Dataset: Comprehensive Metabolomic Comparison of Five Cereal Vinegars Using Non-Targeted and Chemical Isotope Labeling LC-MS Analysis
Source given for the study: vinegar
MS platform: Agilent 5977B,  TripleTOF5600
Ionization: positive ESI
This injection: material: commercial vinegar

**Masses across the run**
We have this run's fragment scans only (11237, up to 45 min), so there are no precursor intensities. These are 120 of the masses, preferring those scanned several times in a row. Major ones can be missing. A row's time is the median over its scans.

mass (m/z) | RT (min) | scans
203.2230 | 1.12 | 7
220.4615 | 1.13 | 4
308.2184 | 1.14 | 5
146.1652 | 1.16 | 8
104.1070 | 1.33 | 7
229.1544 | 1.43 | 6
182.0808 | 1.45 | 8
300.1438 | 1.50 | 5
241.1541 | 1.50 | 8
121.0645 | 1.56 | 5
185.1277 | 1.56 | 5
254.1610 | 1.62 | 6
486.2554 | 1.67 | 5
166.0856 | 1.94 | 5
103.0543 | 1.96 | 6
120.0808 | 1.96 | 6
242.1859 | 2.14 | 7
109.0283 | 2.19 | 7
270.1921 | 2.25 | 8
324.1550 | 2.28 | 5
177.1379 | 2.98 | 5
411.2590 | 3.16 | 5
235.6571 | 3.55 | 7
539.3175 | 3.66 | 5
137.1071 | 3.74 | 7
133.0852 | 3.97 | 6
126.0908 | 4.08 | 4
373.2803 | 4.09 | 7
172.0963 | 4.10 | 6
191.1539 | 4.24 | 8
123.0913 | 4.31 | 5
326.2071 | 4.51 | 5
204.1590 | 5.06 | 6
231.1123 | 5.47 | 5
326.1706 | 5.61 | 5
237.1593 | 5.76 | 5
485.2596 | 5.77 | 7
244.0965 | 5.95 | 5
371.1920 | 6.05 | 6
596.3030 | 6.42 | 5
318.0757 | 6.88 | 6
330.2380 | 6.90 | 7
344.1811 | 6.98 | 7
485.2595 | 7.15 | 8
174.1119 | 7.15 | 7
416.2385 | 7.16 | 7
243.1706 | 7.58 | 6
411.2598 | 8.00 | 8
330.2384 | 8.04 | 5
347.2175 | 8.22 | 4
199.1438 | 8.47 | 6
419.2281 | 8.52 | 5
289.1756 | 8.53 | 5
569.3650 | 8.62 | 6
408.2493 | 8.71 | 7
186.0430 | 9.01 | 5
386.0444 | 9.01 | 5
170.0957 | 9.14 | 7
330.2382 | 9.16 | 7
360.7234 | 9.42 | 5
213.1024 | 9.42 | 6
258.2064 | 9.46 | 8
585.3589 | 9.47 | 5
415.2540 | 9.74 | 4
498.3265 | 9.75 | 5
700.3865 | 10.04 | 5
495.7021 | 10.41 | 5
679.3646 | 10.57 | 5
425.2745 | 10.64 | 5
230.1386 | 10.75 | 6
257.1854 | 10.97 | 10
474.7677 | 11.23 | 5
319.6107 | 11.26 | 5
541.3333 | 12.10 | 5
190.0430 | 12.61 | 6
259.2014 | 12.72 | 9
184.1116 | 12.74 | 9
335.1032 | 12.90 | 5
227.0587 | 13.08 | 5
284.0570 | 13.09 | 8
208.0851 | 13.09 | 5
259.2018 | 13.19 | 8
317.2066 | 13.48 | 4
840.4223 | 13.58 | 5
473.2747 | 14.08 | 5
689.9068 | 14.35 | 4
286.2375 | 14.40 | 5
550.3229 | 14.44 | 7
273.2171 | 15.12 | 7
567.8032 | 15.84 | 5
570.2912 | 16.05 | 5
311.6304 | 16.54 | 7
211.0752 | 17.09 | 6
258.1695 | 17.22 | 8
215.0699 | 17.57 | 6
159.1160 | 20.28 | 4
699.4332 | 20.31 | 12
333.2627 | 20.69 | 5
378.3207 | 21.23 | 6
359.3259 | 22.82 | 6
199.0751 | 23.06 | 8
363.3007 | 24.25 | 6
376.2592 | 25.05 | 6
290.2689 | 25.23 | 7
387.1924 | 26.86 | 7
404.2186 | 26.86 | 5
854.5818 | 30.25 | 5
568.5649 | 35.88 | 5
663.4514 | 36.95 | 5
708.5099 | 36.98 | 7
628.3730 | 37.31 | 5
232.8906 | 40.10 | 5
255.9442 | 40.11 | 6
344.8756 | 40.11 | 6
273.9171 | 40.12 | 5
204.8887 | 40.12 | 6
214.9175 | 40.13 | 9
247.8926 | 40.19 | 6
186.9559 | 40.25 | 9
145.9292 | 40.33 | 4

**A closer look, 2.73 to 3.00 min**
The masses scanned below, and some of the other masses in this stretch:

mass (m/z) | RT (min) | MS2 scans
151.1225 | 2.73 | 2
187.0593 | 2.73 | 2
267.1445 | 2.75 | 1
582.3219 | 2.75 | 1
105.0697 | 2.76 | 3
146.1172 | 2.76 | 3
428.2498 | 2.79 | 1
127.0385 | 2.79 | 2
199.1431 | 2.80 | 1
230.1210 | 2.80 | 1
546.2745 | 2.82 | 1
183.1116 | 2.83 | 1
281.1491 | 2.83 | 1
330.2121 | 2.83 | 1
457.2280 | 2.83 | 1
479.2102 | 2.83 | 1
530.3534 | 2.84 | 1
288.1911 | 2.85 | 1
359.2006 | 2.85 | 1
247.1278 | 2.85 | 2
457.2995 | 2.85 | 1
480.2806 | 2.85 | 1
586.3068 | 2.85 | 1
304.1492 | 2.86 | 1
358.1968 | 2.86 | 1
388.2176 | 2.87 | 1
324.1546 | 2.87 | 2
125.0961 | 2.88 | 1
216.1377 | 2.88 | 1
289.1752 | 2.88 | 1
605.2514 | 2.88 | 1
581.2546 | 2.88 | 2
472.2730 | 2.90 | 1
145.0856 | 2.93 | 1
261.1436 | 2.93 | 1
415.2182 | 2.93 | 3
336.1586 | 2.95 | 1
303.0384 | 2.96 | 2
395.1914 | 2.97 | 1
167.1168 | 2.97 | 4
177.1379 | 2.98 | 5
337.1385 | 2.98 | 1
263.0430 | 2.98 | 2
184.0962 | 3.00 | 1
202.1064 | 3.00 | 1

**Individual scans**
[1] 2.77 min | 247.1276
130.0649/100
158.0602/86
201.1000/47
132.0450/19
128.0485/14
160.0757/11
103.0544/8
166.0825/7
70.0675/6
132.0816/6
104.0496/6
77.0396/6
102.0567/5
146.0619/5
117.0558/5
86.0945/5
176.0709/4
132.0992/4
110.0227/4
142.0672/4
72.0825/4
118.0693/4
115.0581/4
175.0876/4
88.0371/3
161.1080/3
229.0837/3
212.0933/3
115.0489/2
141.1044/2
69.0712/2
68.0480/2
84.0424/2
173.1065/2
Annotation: Best ion formula, uncertain: C10H19N2O5+. A better scan would help confirm this. Estimated probability 0.61.
Peak formulas, by exact mass:
  m/z 77.0396 C6H5+
  m/z 103.0544 C8H7+
  m/z 104.0496 C7H6N+
  m/z 117.0558 C5H9O3+ (C5H10N2O2 lost)
  m/z 130.0649 C9H8N+
  m/z 132.0450 C8H6NO+
  m/z 132.0816 C9H10N+
  m/z 158.0602 C10H8NO+
  m/z 176.0709 C10H10NO2+

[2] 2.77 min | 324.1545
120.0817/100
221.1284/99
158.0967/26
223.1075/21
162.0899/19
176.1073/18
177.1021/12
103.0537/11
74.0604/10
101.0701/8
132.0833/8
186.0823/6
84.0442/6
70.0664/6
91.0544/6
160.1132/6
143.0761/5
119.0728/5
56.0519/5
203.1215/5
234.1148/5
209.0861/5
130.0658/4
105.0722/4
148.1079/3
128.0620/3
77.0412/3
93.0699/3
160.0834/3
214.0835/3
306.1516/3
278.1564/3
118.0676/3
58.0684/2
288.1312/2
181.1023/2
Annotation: Ion C15H22N3O5+, likely [M+H]+ of C15H21N3O5; structure open. Estimated probability 0.80.
Chance of each structure for C15H21N3O5 [M+H]+:
  Thr-Phe-Gly, CC(O)C(N)C(=O)NC(Cc1ccccc1)C(=O)NCC(=O)O: 0.18
  Phe-Thr-Gly, CC(O)C(NC(=O)C(N)Cc1ccccc1)C(=O)NCC(=O)O: 0.04
  NC(CCO)C(=O)NC(Cc1ccccc1)C(=O)NCC(=O)O (in silico): 0.03
  something else: 0.75
Peak formulas, by exact mass:
  m/z 74.0604 C3H8NO+
  m/z 84.0442 C4H6NO+
  m/z 91.0544 C7H7+
  m/z 101.0701 C4H9N2O+
  m/z 103.0537 C8H7+
  m/z 120.0817 C8H10N+
  m/z 158.0967 C11H12N+ (C4H10N2O5 lost)
  m/z 160.1132 C11H14N+ (C4H8N2O5 lost)
  m/z 176.1073 C11H14NO+ (C4H8N2O4 lost)
  m/z 177.1021 C10H13N2O+ (C5H9NO4 lost)
  m/z 221.1284 C12H17N2O2+ (C3H5NO3 lost)
  m/z 223.1075 C11H15N2O3+ (C4H7NO2 lost)

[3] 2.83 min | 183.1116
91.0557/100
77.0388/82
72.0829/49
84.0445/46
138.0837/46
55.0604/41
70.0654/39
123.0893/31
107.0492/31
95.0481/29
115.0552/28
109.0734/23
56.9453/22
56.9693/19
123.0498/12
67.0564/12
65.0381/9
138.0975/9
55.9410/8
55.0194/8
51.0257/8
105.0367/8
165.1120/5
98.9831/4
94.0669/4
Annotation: Best ion formula, uncertain: C9H15N2O2+.

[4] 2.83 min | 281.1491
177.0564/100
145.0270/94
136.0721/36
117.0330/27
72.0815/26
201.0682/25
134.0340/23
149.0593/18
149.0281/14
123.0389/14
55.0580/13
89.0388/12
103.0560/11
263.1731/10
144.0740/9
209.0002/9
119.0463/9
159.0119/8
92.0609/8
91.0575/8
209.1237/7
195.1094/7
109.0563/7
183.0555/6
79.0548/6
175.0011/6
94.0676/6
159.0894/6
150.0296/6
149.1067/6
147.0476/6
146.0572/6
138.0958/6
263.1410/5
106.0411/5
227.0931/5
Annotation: Best ion formula, uncertain: C14H21N2O4+. The call may need more than this one scan.

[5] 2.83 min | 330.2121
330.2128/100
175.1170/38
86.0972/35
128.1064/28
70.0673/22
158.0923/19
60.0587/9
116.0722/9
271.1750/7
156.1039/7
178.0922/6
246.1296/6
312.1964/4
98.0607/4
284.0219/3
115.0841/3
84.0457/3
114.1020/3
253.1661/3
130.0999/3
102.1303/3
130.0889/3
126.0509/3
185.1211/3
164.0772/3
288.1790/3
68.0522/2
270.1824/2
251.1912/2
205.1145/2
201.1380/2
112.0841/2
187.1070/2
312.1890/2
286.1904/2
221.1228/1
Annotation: Best ion formula, uncertain: C14H28N5O4+. The call may need more than this one scan.

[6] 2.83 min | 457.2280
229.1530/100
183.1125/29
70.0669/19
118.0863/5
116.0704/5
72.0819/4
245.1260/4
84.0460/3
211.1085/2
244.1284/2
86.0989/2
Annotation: Ion formula C20H33N4O8+; adduct and structure open.

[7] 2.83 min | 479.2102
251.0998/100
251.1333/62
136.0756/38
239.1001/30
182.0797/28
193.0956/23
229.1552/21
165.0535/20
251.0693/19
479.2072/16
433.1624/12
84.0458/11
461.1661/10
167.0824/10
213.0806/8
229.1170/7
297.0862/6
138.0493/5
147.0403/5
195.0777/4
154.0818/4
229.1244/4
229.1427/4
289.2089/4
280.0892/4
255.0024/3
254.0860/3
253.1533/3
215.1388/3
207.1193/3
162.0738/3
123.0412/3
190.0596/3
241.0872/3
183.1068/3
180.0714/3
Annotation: Ion formula C20H32N4NaO8+; adduct and structure open. This ion alone may not settle the call. Estimated probability 0.93.
Peak formulas, by exact mass:
  m/z 136.0756 C8H10NO+
  m/z 147.0403 C4H7N2O4+
  m/z 182.0797 C7H13NNaO3+
  m/z 193.0956 C8H14N2NaO2+
  m/z 229.1170 C8H18N2NaO4+
  m/z 479.2072 C20H32N4NaO8+ precursor

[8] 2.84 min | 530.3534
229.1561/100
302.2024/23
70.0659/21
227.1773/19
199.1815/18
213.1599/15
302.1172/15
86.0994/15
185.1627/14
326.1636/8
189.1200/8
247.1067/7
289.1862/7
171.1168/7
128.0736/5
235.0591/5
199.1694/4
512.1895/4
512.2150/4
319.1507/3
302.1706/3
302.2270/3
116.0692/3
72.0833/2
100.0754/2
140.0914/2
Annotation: Best ion formula, uncertain: C25H48N5O7+. The call may need more than this one scan. Estimated probability 0.56.
Peak formulas, by exact mass:
  m/z 70.0659 C4H8N+
  m/z 171.1168 C13H15+
  m/z 199.1694 C12H23O2+
  m/z 199.1815 C11H23N2O+
  m/z 213.1599 C11H21N2O2+
  m/z 227.1773 C12H23N2O2+
  m/z 229.1561 C11H21N2O3+
  m/z 289.1862 C12H25N4O4+

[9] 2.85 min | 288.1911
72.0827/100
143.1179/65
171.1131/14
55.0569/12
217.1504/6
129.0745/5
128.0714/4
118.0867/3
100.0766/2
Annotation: Ion formula C13H26N3O4+; adduct and structure open. A better scan would help confirm this. Some main peaks are unassigned, so the spectrum may be mixed.

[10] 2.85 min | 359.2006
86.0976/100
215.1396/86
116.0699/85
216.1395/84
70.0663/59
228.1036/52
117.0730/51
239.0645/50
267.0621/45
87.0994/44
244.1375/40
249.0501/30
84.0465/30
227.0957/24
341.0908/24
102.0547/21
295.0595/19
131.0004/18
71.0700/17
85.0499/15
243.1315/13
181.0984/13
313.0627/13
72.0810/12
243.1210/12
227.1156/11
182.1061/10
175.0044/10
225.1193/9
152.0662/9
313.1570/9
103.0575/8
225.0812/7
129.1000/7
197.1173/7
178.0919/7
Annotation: Fragments with one fitting formula: 116.0699 C5H10NO2+, 102.0547 C4H8NO2+, 86.0976 C5H12N+, 72.0810 C4H10N+, 70.0663 C4H8N+. Often a marker: 86.0976 (leucine or isoleucine immonium), 70.0663 (proline immonium); isomers are possible.

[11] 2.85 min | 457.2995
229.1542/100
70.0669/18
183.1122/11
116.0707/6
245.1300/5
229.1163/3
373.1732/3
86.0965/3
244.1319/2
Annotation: Ion formula C22H41N4O6+; adduct and structure open. Estimated probability 0.98. Likely class: Carboxylic acids and derivatives.
Peak formulas, by exact mass:
  m/z 116.0707 C5H10NO2+
  m/z 183.1122 C9H15N2O2+
  m/z 229.1542 C11H21N2O3+
  m/z 245.1300 C14H17N2O2+

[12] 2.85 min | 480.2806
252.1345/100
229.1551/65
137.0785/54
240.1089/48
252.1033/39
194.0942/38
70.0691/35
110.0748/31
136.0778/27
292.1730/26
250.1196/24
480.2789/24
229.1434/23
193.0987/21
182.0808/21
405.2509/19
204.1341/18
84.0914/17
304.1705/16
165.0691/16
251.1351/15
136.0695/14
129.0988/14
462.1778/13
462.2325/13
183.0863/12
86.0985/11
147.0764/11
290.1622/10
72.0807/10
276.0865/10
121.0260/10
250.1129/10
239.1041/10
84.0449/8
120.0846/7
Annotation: Best ion formula, uncertain: C23H38N5O6+. Estimated probability 0.52.
Peak formulas, by exact mass:
  m/z 72.0807 C4H10N+
  m/z 84.0449 C4H6NO+
  m/z 147.0764 C5H11N2O3+
  m/z 165.0691 C13H9+
  m/z 182.0808 C9H12NO3+
  m/z 183.0863 C6H15O6+
  m/z 193.0987 C10H13N2O2+
  m/z 194.0942 C11H14O3+•
  m/z 204.1341 C8H18N3O3+
  m/z 229.1434 C12H21O4+
  m/z 229.1551 C11H21N2O3+
  m/z 239.1041 C11H15N2O4+
  m/z 240.1089 C9H14N5O3+
  m/z 250.1196 C12H16N3O3+
  m/z 251.1351 C8H19N4O5+
  m/z 252.1033 C16H14NO2+
  m/z 252.1345 C12H18N3O3+
  m/z 276.0865 C14H14NO5+
  m/z 304.1705 C21H22NO+
  m/z 405.2509 C21H33N4O4+ (C2H5NO2 lost)
  m/z 480.2789 C23H38N5O6+ precursor

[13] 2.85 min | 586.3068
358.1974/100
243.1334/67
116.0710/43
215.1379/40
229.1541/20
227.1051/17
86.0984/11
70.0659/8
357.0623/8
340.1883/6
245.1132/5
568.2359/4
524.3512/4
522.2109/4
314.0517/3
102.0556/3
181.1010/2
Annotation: Ion C26H44N5O10+, likely [M+H]+ of C26H43N5O10; structure open. Estimated probability 0.99.
Peak formulas, by exact mass:
  m/z 70.0659 C4H8N+
  m/z 116.0710 C5H10NO2+
  m/z 227.1051 C13H13N3O+•
  m/z 229.1541 C11H21N2O3+
  m/z 243.1334 C11H19N2O4+
  m/z 245.1132 C10H17N2O5+
  m/z 340.1883 C16H26N3O5+
  m/z 358.1974 C16H28N3O6+

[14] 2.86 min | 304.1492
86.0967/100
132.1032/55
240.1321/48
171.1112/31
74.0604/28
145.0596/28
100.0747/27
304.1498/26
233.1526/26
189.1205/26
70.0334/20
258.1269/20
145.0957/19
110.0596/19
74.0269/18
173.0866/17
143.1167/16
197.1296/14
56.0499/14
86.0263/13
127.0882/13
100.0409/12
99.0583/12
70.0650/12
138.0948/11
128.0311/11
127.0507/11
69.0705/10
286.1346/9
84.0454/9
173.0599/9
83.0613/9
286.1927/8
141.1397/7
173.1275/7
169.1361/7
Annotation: Best ion formula, uncertain: C12H22N3O6+.

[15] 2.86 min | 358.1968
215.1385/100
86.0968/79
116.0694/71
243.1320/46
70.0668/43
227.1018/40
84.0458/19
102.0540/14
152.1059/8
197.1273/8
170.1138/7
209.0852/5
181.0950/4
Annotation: Ion C16H28N3O6+, likely [M+H]+ of C16H27N3O6; structure open. Estimated probability 0.89. Likely class: Polypeptides. A better scan would help confirm this.
Peak formulas, by exact mass:
  m/z 86.0968 C5H12N+
  m/z 215.1385 C10H19N2O3+ (C6H9NO3 lost)
  m/z 227.1018 C10H15N2O4+ (C6H13NO2 lost)

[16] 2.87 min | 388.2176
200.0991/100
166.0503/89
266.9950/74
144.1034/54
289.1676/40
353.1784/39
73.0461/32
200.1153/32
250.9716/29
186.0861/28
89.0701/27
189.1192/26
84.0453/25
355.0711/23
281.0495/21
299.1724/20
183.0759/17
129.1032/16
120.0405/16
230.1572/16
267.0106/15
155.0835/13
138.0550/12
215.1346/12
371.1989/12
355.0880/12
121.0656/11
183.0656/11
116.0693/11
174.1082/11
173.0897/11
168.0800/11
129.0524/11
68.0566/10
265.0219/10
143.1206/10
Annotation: Fragments with one fitting formula: 129.1032 C6H13N2O+, 121.0656 C8H9O+, 89.0701 C3H9N2O+, 84.0453 C4H6NO+. Often a marker: 84.0453 (glutamate or glutamine fragment); isomers are possible.

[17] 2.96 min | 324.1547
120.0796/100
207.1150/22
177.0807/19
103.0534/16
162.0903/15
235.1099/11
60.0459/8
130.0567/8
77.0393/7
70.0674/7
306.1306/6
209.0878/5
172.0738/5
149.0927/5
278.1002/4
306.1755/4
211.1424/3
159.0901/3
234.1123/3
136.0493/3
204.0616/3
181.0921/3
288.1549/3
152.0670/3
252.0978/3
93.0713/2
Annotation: Best ion formula, uncertain: C15H22N3O5+. A better scan would help confirm this.

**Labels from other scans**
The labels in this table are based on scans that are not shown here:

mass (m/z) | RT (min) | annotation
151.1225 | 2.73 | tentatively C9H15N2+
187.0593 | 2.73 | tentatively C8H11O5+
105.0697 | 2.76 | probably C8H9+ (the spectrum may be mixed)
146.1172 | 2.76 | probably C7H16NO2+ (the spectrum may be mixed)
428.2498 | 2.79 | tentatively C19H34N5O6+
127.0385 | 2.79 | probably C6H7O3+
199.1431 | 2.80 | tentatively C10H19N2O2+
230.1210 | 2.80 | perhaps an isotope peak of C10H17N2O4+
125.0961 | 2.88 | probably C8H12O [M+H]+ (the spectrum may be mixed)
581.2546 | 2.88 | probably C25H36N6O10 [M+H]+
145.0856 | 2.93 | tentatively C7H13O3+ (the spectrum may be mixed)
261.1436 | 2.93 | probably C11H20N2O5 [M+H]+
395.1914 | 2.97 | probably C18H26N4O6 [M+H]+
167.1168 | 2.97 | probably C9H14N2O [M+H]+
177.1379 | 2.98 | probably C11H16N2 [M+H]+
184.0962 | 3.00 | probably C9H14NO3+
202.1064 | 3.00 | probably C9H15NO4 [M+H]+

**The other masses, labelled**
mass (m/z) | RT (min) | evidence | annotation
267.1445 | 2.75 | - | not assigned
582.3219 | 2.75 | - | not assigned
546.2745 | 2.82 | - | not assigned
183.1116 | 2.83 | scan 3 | tentatively C9H15N2O2+
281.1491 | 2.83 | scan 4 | tentatively C14H21N2O4+
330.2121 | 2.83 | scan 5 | tentatively C14H28N5O4+
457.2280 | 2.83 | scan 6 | probably C20H33N4O8+
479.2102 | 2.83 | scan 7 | probably C20H32N4NaO8+
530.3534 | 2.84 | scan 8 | tentatively C25H48N5O7+
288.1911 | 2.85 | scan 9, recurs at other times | probably C13H26N3O4+ (the spectrum may be mixed) (perhaps background, or a peak's tail)
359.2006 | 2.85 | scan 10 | not assigned
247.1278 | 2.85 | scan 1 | tentatively C10H19N2O5+
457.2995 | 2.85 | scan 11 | C22H41N4O6+
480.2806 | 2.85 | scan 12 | tentatively C23H38N5O6+
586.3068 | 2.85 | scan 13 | probably C26H43N5O10 [M+H]+
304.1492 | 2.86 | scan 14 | tentatively C12H22N3O6+
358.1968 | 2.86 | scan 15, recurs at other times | probably C16H27N3O6 [M+H]+ (perhaps background, or a peak's tail)
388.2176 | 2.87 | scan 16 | not assigned
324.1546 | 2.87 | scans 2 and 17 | probably C15H21N3O5 [M+H]+
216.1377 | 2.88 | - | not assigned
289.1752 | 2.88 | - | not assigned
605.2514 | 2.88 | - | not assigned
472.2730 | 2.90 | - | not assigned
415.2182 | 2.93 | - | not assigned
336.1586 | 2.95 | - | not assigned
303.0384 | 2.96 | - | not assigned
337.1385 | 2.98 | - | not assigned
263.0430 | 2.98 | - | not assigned